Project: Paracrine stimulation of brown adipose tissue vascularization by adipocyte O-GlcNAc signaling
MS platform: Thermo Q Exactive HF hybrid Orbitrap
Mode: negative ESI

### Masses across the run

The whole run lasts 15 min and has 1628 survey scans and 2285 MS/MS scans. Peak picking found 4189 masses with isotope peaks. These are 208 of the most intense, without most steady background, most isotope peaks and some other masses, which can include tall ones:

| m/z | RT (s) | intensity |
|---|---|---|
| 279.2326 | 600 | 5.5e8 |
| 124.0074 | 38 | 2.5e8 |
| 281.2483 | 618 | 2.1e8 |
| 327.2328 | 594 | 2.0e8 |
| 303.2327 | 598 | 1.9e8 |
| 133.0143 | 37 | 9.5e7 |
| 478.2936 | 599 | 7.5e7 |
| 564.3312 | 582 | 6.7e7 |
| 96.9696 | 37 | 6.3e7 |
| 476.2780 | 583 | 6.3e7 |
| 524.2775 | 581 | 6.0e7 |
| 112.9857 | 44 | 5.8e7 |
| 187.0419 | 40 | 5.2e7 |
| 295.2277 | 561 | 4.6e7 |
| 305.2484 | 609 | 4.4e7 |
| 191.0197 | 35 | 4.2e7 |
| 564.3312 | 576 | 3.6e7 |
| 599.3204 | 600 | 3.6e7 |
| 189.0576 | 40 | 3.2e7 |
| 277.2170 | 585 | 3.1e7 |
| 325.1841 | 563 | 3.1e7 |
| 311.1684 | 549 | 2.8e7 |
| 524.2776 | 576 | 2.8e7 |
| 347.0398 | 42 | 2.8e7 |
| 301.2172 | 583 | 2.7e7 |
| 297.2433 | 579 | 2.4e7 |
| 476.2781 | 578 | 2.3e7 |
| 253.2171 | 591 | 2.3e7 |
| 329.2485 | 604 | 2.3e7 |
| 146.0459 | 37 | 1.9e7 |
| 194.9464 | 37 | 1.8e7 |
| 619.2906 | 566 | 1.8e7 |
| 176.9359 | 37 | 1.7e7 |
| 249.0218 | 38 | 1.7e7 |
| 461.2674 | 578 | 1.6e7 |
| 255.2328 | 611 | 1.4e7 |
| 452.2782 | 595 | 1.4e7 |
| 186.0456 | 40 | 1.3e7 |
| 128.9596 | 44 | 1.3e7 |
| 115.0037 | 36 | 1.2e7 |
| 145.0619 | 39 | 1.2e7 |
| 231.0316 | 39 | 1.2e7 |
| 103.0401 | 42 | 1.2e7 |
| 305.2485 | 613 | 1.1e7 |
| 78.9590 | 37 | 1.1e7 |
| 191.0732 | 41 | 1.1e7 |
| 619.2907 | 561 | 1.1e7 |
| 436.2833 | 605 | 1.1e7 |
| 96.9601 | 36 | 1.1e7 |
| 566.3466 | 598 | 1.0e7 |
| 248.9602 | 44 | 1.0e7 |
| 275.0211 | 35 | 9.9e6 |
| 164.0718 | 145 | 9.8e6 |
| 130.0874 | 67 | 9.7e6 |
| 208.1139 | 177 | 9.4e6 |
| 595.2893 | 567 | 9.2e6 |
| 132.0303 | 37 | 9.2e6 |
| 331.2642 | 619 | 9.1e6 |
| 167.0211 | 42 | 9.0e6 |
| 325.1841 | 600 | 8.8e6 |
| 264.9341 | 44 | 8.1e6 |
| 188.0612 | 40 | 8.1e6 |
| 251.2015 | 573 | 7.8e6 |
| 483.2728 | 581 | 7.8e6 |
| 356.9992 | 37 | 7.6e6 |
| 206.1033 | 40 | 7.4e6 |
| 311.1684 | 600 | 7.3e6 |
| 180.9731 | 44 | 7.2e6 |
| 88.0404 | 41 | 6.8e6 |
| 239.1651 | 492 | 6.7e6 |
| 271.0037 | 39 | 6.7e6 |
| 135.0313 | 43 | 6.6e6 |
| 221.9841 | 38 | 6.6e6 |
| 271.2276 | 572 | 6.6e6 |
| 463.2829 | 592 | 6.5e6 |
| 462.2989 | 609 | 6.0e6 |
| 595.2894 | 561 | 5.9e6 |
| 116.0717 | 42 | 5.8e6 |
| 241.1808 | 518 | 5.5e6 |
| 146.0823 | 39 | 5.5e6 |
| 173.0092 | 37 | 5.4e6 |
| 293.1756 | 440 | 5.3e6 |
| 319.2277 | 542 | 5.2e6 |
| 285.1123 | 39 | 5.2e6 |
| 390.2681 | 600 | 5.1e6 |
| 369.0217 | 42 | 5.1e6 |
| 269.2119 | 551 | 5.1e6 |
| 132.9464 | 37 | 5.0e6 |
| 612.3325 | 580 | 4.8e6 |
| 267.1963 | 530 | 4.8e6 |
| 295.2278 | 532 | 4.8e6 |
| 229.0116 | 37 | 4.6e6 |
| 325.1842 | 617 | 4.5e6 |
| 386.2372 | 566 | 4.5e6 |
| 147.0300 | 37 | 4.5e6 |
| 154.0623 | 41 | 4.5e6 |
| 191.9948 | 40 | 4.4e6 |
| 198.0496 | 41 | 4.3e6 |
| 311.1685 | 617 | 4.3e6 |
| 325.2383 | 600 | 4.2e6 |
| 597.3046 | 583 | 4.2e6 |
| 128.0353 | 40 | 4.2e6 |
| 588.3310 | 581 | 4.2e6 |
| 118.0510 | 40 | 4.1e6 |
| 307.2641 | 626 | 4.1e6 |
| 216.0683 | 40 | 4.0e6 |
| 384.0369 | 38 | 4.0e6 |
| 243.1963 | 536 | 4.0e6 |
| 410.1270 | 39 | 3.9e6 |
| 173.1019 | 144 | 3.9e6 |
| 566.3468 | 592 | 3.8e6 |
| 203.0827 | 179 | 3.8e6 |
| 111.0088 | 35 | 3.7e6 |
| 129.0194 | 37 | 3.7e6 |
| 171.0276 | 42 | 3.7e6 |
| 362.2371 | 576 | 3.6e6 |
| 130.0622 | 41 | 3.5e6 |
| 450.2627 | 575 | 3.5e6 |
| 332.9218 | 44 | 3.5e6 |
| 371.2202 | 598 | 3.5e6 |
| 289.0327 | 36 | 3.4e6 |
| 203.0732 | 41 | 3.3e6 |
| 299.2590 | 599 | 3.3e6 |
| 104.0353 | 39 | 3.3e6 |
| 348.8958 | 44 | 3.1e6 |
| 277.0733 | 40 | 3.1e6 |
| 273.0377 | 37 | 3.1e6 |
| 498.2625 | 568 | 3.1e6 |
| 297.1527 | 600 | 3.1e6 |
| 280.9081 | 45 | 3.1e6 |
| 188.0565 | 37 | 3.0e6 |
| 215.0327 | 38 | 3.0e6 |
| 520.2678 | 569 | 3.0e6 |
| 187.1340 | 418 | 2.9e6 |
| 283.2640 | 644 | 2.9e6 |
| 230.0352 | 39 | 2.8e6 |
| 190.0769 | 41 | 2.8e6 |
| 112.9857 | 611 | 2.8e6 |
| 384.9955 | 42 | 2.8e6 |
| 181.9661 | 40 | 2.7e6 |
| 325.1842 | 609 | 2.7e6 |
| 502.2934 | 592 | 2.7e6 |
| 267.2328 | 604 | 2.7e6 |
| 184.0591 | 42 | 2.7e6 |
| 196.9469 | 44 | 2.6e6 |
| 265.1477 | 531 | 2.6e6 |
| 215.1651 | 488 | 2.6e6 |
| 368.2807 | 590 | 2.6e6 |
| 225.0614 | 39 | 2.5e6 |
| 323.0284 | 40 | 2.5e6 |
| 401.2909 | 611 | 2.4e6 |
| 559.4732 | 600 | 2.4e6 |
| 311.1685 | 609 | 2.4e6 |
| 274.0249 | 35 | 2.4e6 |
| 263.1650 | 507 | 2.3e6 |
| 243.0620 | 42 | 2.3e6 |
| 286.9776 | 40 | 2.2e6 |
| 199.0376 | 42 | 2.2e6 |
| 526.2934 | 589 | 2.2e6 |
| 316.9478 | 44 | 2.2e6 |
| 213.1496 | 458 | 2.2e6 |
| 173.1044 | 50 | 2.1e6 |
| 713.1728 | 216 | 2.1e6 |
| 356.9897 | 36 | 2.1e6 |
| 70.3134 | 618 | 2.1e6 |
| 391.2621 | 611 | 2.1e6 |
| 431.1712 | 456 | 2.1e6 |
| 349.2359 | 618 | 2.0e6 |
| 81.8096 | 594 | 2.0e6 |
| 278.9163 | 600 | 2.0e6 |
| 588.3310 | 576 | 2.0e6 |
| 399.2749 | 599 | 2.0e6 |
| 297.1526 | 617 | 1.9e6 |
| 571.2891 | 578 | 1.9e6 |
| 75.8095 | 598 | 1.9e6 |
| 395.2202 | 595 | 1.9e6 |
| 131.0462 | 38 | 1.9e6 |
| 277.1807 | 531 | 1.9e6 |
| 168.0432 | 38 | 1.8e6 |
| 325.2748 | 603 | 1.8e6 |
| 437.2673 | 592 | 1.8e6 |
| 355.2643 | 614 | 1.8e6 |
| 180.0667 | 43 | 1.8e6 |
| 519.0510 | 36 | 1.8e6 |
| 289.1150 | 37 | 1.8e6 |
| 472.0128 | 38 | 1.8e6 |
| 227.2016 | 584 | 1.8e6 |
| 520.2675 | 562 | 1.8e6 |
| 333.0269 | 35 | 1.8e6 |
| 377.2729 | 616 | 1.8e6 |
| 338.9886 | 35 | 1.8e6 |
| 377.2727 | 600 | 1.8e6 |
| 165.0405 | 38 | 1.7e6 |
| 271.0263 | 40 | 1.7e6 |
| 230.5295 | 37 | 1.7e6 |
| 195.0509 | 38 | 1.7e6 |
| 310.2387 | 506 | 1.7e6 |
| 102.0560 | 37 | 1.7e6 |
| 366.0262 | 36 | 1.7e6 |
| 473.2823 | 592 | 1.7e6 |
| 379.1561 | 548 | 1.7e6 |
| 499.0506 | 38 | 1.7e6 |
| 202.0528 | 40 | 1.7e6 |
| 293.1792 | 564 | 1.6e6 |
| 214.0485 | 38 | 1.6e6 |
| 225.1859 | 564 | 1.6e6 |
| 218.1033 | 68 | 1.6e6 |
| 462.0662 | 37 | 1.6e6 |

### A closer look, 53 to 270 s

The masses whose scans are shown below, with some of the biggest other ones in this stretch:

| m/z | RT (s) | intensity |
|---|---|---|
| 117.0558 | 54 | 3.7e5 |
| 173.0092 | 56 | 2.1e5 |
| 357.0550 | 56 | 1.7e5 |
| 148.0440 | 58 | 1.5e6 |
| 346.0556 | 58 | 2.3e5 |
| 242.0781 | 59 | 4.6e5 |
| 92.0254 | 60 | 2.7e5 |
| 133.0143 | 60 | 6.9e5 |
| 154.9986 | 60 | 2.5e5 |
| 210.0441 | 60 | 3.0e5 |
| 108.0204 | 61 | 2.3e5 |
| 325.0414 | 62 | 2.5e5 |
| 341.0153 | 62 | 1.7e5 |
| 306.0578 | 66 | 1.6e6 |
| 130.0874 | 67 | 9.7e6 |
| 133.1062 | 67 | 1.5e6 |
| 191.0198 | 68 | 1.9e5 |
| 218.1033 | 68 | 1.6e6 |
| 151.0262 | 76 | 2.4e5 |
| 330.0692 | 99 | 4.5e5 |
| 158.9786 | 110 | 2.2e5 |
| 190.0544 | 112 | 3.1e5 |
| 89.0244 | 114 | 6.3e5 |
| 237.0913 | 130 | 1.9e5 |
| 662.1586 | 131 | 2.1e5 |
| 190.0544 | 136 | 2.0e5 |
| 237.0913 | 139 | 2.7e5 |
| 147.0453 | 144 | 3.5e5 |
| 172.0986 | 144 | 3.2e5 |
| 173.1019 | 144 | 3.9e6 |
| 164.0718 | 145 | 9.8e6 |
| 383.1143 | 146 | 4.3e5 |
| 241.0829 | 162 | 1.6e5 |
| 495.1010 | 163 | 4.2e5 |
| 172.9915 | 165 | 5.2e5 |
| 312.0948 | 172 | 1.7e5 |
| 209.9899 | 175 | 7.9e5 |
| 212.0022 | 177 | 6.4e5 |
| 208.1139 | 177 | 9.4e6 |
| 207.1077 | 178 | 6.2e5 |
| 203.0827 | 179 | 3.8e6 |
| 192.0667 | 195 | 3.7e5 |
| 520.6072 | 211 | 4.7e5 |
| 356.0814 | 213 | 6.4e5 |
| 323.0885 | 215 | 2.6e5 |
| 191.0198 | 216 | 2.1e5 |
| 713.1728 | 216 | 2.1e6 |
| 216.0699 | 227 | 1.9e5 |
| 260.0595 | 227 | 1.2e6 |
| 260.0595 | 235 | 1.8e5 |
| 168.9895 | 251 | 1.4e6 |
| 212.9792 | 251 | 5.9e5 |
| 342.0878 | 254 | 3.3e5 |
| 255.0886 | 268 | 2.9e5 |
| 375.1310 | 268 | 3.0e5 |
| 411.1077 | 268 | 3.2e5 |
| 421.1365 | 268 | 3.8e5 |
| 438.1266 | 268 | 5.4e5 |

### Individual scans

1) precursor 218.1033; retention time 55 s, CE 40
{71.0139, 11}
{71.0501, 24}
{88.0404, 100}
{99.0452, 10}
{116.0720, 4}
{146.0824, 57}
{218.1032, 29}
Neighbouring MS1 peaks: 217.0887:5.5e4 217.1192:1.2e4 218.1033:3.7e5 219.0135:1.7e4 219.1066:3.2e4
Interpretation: Neutral formula C9H17NO5 ([M-H]-); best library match pantothenic acid, SMILES O=C(O)CCNC(=O)C(O)C(C)(C)CO.
Assigned peaks:
71.0139 C3H3O2-
71.0501 C4H7O- (piece *C(C)(C)CO)
88.0404 C3H6NO2-
99.0452 C5H7O2-
116.0720 C5H10NO2-
146.0824 C6H12NO3- (piece *NC(=O)C(O)C(C)(C)CO)
218.1032 C9H16NO5- precursor

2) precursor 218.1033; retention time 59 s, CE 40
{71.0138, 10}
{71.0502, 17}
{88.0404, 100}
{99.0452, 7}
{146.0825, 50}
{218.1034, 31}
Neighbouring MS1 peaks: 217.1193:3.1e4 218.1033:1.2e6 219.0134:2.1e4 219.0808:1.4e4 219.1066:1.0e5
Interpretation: Putatively pantothenic acid (C9H17NO5, [M-H]-): CC(C)(CO)C(O)C(=O)NCCC(=O)O. (Organic oxygen compounds / Organooxygen compounds).
Assigned peaks:
71.0138 C3H3O2-
71.0502 C4H7O- (piece *C(C)(C)CO)
88.0404 C3H6NO2-
99.0452 C5H7O2-
146.0825 C6H12NO3- (piece *NC(=O)C(O)C(C)(C)CO)
218.1034 C9H16NO5- precursor

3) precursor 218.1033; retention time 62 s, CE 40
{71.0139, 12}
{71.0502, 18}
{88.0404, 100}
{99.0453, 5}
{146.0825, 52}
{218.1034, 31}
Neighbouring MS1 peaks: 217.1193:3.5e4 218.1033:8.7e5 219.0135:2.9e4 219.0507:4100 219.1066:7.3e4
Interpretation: Putatively pantothenic acid (C9H17NO5, [M-H]-): C(=O)(O)CCNC(=O)C(O)C(C)(C)CO.
Assigned peaks:
71.0139 C3H3O2-
71.0502 C4H7O- (piece *C(C)(C)CO)
88.0404 C3H6NO2-
99.0453 C5H7O2-
146.0825 C6H12NO3- (piece *NC(=O)C(O)C(C)(C)CO)
218.1034 C9H16NO5- precursor

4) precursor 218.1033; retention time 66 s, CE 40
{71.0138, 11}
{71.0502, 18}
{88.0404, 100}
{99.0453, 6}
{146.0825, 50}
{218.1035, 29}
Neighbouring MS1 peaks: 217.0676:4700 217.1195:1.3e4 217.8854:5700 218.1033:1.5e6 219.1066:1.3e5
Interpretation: [M-H]- of pantothenic acid (C9H17NO5); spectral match. C(CNC(=O)C(O)C(C)(C)CO)C(=O)O.
Assigned peaks:
71.0138 C3H3O2-
71.0502 C4H7O- (piece *C(C)(C)CO)
88.0404 C3H6NO2-
99.0453 C5H7O2-
146.0825 C6H12NO3- (piece *NC(=O)C(O)C(C)(C)CO)
218.1035 C9H16NO5- precursor

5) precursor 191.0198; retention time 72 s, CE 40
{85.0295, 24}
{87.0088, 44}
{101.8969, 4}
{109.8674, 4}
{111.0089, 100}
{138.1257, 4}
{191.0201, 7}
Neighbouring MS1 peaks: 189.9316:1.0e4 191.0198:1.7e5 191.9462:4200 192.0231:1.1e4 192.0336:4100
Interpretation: [M-H]- of C6H8O7; probably Citric acid, O=C(O)CC(O)(CC(=O)O)C(=O)O or a near isomer. Likely class: Carboxylic acids and derivatives.
Assigned peaks:
85.0295 C4H5O2-
87.0088 C3H3O3-
111.0089 C5H3O3- loss of CH4O4
191.0201 C6H7O7- precursor
Structure candidates for C6H8O7 [M-H]-, most likely first:
Citric acid, O=C(O)CC(O)(CC(=O)O)C(=O)O (0.47)
none of these (0.53)

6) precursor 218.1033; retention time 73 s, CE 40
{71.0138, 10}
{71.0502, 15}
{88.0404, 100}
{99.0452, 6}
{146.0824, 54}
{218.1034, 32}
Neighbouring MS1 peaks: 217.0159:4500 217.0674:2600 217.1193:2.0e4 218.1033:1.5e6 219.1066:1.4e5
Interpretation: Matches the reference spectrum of pantothenic acid. Formula C9H17NO5, ion [M-H]-, structure CC(C)(CO)C(O)C(=O)NCCC(=O)O.
Assigned peaks:
71.0138 C3H3O2-
71.0502 C4H7O- (piece *C(C)(C)CO)
88.0404 C3H6NO2-
99.0452 C5H7O2-
146.0824 C6H12NO3- (piece *NC(=O)C(O)C(C)(C)CO)
218.1034 C9H16NO5- precursor

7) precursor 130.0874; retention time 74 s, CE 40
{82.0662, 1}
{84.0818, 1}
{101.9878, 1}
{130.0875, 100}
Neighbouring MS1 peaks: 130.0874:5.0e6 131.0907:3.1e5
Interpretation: The ion is C6H12NO2-.
Assigned peaks:
82.0662 C5H8N- loss of CH4O2
84.0818 C5H10N- loss of CH2O2
130.0875 C6H12NO2- precursor

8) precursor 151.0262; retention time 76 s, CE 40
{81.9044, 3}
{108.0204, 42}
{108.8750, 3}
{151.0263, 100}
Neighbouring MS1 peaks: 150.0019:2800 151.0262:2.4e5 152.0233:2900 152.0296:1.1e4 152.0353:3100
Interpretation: The ion is C5H3N4O2-.
Assigned peaks:
108.0204 C4H2N3O- loss of HNCO
151.0263 C5H3N4O2- precursor

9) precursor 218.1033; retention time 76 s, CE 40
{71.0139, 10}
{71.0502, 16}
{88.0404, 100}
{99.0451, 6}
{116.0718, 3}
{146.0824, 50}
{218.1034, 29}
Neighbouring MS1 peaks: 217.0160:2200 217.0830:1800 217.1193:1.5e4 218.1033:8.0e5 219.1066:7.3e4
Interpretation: Putatively pantothenic acid (C9H17NO5, [M-H]-): CC(C)(CO)C(O)C(=O)NCCC(=O)O. Belongs to Organic oxygen compounds > Organooxygen compounds.
Assigned peaks:
71.0139 C3H3O2-
71.0502 C4H7O- (piece *C(C)(C)CO)
88.0404 C3H6NO2-
99.0451 C5H7O2-
116.0718 C5H10NO2-
146.0824 C6H12NO3- (piece *NC(=O)C(O)C(C)(C)CO)
218.1034 C9H16NO5- precursor

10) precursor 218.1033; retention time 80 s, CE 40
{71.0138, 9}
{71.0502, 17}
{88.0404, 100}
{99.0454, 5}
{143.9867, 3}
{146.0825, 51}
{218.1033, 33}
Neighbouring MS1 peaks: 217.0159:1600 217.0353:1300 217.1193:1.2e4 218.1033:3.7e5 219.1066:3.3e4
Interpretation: C9H17NO5, seen as [M-H]-. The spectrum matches pantothenic acid, CC(C)(CO)C(O)C(=O)NCCC(=O)O (MSI level 2). Belongs to Organic oxygen compounds / Organooxygen compounds.
Assigned peaks:
71.0138 C3H3O2-
71.0502 C4H7O- (piece *C(C)(C)CO)
88.0404 C3H6NO2-
99.0454 C5H7O2-
146.0825 C6H12NO3- (piece *NC(=O)C(O)C(C)(C)CO)
218.1033 C9H16NO5- precursor

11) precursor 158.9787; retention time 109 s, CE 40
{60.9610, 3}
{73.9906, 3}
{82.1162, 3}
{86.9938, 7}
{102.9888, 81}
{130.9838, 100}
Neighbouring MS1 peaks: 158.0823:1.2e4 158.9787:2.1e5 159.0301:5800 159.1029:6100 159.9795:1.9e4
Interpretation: Probably not a sample metabolite as such: magnesium adduct ion, MgC3H3O6-. A better scan would help confirm this.

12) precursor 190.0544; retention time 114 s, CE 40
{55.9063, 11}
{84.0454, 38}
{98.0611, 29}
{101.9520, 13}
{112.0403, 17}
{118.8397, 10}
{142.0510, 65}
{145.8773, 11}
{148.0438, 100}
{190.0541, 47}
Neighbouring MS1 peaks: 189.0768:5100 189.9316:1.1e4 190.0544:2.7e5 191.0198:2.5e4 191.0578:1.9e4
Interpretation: C7H13NO3S, seen as [M-H]-. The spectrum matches N-acetyl-dl-methionine, C(CC(NC(C)=O)C(=O)O)SC (MSI level 2).
Assigned peaks:
84.0454 C4H6NO-
98.0611 C5H8NO- loss of C2H4O2S
112.0403 C5H6NO2- loss of C2H6OS
142.0510 C6H8NO3- loss of CH4S
148.0438 C5H10NO2S- loss of C2H2O
190.0541 C7H12NO3S- precursor

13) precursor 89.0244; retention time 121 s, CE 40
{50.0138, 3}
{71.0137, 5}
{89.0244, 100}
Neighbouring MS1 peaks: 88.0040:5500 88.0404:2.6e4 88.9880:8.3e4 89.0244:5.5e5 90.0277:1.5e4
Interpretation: Ion C3H5O3-, likely [M-H]- of C3H6O3; structure open.
Assigned peaks:
71.0137 C3H3O2- loss of H2O
89.0244 C3H5O3- precursor
Structure candidates for C3H6O3 [M-H]-, most likely first:
Dihydroxyacetone, O=C(CO)CO (0.14)
Lactic acid, CC(O)C(=O)O (0.10)
none of these (0.76)

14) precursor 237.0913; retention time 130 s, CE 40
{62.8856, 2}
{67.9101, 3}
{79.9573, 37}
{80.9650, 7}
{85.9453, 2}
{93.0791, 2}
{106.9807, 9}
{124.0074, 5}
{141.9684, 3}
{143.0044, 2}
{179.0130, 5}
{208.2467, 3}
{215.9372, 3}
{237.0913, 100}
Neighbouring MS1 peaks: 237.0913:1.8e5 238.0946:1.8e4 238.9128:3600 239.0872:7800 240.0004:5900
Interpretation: Ion C8H17N2O4S-, likely [M-H]- of C8H18N2O4S; structure open. Likely class: Carboxylic acids and derivatives.
Assigned peaks:
80.9650 HO3S-
106.9807 C2H3O3S-
124.0074 C2H6NO3S-
179.0130 C4H7N2O4S- loss of C4H10
237.0913 C8H17N2O4S- precursor

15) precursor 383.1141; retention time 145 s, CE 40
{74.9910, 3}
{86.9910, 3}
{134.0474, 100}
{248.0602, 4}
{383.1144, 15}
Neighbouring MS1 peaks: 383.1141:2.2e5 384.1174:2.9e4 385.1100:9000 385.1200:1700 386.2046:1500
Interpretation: Putatively S-adenosylhomocysteine (C14H20N6O5S, [M-H]-): Nc1ncnc2c1ncn2C1OC(CSCCC(N)C(=O)O)C(O)C1O. Compound class: 5-deoxyribonucleosides.
Assigned peaks:
74.9910 C2H3OS-
86.9910 C3H3OS-
134.0474 C5H4N5- deprotonated adenine
248.0602 C9H14NO5S- (piece *C1OC(CSCCC(N)C(=O)O)C(O)C1O)
383.1144 C14H19N6O5S- precursor

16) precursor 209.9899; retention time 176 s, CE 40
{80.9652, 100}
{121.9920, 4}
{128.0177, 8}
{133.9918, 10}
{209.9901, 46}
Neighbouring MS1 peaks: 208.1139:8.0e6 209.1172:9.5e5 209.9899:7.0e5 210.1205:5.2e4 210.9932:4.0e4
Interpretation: Ion C5H8NO4S2-, likely [M-H]- of C5H9NO4S2; structure open.
Assigned peaks:
80.9652 HO3S-
121.9920 C2H4NO3S- loss of C3H4OS
128.0177 C5H6NOS- loss of H2O3S
133.9918 C3H4NO3S- loss of C2H4OS
209.9901 C5H8NO4S2- precursor

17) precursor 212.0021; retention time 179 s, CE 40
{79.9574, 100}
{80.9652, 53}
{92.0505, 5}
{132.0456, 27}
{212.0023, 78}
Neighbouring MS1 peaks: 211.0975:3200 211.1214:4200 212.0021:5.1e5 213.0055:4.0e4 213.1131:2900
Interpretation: Neutral formula C8H7NO4S ([M-H]-); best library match Indoxyl sulfate, SMILES O=S(=O)(O)Oc1c[nH]c2ccccc12.
Assigned peaks:
80.9652 HO3S-
92.0505 C6H6N-
132.0456 C8H6NO- (piece *Oc1c[nH]c2ccccc12)
212.0023 C8H6NO4S- precursor

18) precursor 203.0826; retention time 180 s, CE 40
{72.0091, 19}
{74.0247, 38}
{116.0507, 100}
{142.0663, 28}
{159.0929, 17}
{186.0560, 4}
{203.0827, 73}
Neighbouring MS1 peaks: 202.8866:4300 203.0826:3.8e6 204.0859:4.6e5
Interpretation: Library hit: Tryptophan; C11H12N2O2; [M-H]-; NC(Cc1c[nH]c2ccccc12)C(=O)O. Belongs to Organoheterocyclic compounds / Indoles and derivatives.
Assigned peaks:
72.0091 C2H2NO2-
74.0247 C2H4NO2- glycinate
116.0507 C8H6N- (piece *c1c[nH]c2ccccc12)
142.0663 C10H8N- loss of CH3NO2
159.0929 C10H11N2- loss of CO2
186.0560 C11H8NO2- loss of NH3
203.0827 C11H11N2O2- precursor

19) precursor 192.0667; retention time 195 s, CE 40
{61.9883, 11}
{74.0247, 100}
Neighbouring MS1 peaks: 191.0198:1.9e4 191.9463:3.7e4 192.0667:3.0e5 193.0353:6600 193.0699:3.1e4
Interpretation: The ion is C10H10NO3-. Likely class: Carboxylic acids and derivatives.
Assigned peaks:
74.0247 C2H4NO2-

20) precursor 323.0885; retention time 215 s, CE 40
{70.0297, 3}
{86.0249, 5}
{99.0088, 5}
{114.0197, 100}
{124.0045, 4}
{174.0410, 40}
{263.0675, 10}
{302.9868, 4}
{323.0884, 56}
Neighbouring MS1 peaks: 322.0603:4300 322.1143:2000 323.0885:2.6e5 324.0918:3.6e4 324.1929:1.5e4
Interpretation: Formula only (level 4): C14H16N2O7, [M-H]-.
Assigned peaks:
86.0249 C3H4NO2-
99.0088 C4H3O3-
114.0197 C4H4NO3-
174.0410 C6H8NO5-
263.0675 C12H11N2O5- loss of C2H4O2
323.0884 C14H15N2O7- precursor

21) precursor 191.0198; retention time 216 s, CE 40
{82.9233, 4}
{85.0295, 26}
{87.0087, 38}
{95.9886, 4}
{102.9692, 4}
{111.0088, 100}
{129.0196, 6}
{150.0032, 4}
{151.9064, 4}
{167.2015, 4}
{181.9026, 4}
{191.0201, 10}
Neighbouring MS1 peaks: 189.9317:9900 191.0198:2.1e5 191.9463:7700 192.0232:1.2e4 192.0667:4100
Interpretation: [M-H]- of C6H8O7; probably Citric acid, O=C(O)CC(O)(CC(=O)O)C(=O)O or a near isomer. Likely class: Carboxylic acids and derivatives.
Assigned peaks:
85.0295 C4H5O2-
87.0087 C3H3O3-
111.0088 C5H3O3- loss of CH4O4
129.0196 C5H5O4- loss of CH2O3
191.0201 C6H7O7- precursor
Structure candidates for C6H8O7 [M-H]-, most likely first:
Citric acid, O=C(O)CC(O)(CC(=O)O)C(=O)O (0.46)
none of these (0.54)

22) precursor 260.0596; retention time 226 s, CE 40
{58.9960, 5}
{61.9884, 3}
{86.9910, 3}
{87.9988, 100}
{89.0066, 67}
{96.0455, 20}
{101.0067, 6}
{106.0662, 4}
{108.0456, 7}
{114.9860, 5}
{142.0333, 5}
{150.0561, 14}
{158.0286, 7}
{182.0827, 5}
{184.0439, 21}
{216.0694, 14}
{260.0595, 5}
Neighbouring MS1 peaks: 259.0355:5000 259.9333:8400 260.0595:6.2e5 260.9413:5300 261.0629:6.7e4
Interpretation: Ion C10H14NO5S-, likely [M-H]- of C10H15NO5S; structure open.
Assigned peaks:
58.9960 C2H3S-
89.0066 C3H5OS-
96.0455 C5H6NO-
101.0067 C4H5OS-
108.0456 C6H6NO-
114.9860 C4H3O2S-
142.0333 C6H8NOS-
150.0561 C8H8NO2-
158.0286 C6H8NO2S-
182.0827 C9H12NO3- loss of CH2O2S
184.0439 C8H10NO2S- loss of C2H4O3
216.0694 C9H14NO3S- loss of CO2
260.0595 C10H14NO5S- precursor

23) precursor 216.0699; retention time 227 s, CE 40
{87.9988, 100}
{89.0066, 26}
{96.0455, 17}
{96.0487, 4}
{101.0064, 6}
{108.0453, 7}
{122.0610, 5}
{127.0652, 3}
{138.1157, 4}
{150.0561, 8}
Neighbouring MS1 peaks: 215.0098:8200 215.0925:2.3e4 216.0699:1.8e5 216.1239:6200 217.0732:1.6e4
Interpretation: Elutes with scan 22, whose fragments include this mass, so it may be a piece formed before the scan. Going by this scan only: Ion formula probably C9H14NO3S-.
Assigned peaks:
89.0066 C3H5OS-
96.0455 C5H6NO-
101.0064 C4H5OS-
108.0453 C6H6NO-
122.0610 C7H8NO- loss of C2H6O2S
150.0561 C8H8NO2-

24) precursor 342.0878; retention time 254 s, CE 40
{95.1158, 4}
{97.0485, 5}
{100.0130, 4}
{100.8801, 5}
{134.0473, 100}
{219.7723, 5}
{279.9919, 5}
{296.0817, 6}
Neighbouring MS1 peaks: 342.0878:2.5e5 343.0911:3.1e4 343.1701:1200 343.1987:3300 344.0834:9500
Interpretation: Ion formula probably C12H16N5O5S-. Likely class: 5'-deoxyribonucleosides.
Assigned peaks:
134.0473 C5H4N5-
296.0817 C11H14N5O3S- loss of CH2O2

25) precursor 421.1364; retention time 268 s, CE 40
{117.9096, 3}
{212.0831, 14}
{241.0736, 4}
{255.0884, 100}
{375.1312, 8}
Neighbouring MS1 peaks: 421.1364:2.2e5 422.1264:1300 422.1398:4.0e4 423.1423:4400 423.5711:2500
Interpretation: The ion is C18H21N4O8-. Likely class: Pteridines and derivatives.
Assigned peaks:
212.0831 C12H10N3O-
375.1312 C17H19N4O6- loss of CH2O2

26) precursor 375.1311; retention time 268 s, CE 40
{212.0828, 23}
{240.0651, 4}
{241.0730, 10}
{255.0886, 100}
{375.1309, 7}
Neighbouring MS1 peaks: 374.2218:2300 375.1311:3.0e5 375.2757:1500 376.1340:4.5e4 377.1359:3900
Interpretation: Comes out with scan 25, and together they fit one molecule, C17H20N4O6, as [M+HCOO]- there and [M-H]- here. Putatively Riboflavin (C17H20N4O6, [M-H]-): Cc1cc2nc3c(=O)[nH]c(=O)nc-3n(CC(O)C(O)C(O)CO)c2cc1C. Belongs to Organoheterocyclic compounds / Pteridines and derivatives.
Assigned peaks:
212.0828 C12H10N3O-
241.0730 C12H9N4O2- (piece *n1c2nc(=O)[nH]c(=O)c-2nc2cc(C)c(C)cc21)
255.0886 C13H11N4O2- (piece *Cn1c2nc(=O)[nH]c(=O)c-2nc2cc(C)c(C)cc21)
375.1309 C17H19N4O6- precursor

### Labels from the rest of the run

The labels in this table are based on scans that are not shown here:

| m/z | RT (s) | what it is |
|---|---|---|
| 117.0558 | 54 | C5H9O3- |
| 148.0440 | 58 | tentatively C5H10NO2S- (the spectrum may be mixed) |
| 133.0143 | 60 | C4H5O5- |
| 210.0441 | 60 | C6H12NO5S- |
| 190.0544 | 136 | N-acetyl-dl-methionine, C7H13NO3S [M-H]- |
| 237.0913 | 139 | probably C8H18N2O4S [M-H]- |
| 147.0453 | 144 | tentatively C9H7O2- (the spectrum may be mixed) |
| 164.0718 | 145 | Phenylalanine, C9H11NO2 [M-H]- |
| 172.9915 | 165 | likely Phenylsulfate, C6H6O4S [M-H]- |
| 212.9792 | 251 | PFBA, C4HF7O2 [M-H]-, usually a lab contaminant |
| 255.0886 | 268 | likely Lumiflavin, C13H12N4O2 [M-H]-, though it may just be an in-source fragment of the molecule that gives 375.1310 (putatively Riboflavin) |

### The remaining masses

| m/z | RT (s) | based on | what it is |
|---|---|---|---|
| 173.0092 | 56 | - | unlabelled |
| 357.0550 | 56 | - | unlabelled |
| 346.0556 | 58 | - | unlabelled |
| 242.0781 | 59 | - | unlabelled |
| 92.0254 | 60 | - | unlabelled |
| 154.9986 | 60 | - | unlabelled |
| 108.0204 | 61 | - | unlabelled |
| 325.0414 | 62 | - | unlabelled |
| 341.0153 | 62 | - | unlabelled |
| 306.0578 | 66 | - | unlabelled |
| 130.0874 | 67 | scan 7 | C6H12NO2- |
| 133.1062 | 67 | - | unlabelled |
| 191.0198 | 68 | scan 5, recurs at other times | likely Citric acid or an isomer, C6H8O7 [M-H]- (perhaps background, or a peak's tail) |
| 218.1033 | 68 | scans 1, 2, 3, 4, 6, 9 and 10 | putatively pantothenic acid, C9H17NO5 [M-H]- |
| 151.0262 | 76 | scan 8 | C5H3N4O2- |
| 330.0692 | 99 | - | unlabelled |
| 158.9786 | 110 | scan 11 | probably a magnesium adduct ion |
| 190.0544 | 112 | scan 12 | putatively N-acetyl-dl-methionine, C7H13NO3S [M-H]- |
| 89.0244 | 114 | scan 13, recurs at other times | probably C3H6O3 [M-H]- (perhaps background, or a peak's tail) |
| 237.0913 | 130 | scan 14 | probably C8H18N2O4S [M-H]- |
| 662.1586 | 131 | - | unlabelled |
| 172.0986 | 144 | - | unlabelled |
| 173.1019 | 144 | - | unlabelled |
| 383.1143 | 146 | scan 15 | putatively S-adenosylhomocysteine, C14H20N6O5S [M-H]- |
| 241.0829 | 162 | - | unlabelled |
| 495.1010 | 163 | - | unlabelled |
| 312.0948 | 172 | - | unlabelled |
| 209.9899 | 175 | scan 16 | probably C5H9NO4S2 [M-H]- |
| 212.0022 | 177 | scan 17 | putatively Indoxyl sulfate, C8H7NO4S [M-H]- |
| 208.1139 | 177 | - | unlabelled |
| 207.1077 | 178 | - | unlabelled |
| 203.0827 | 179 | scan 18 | putatively Tryptophan, C11H12N2O2 [M-H]- |
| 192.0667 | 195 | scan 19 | C10H10NO3- |
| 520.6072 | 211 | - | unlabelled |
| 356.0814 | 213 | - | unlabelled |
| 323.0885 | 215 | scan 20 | probably C14H16N2O7 [M-H]- |
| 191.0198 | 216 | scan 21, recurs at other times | likely Citric acid or an isomer, C6H8O7 [M-H]- (perhaps background, or a peak's tail) |
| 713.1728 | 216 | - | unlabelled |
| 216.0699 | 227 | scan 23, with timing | C9H14NO3S-, probably an in-source fragment of the molecule that gives 260.0595 (C10H15NO5S) |
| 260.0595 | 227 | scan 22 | probably C10H15NO5S [M-H]- |
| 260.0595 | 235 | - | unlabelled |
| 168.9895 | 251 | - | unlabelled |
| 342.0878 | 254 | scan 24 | tentatively C12H16N5O5S- |
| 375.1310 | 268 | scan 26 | putatively Riboflavin, C17H20N4O6 [M-H]- |
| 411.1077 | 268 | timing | probably [M+Cl]- of the molecule that gives 375.1310 (putatively Riboflavin) |
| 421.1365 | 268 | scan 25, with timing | probably [M+HCOO]- of the molecule that gives 375.1310 (putatively Riboflavin) |
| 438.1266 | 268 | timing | probably [M+NO3]- of the molecule that gives 375.1310 (putatively Riboflavin) |

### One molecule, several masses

- At 227 s, 2 masses probably come from one molecule, C10H15NO5S: 260.0595 [M-H]- and 216.0699 fragment.
- At 268 s, 4 masses probably come from one molecule, putatively Riboflavin (C17H20N4O6): 375.1310 [M-H]-, 421.1365 [M+HCOO]-, 411.1077 [M+Cl]- and 438.1266 [M+NO3]-.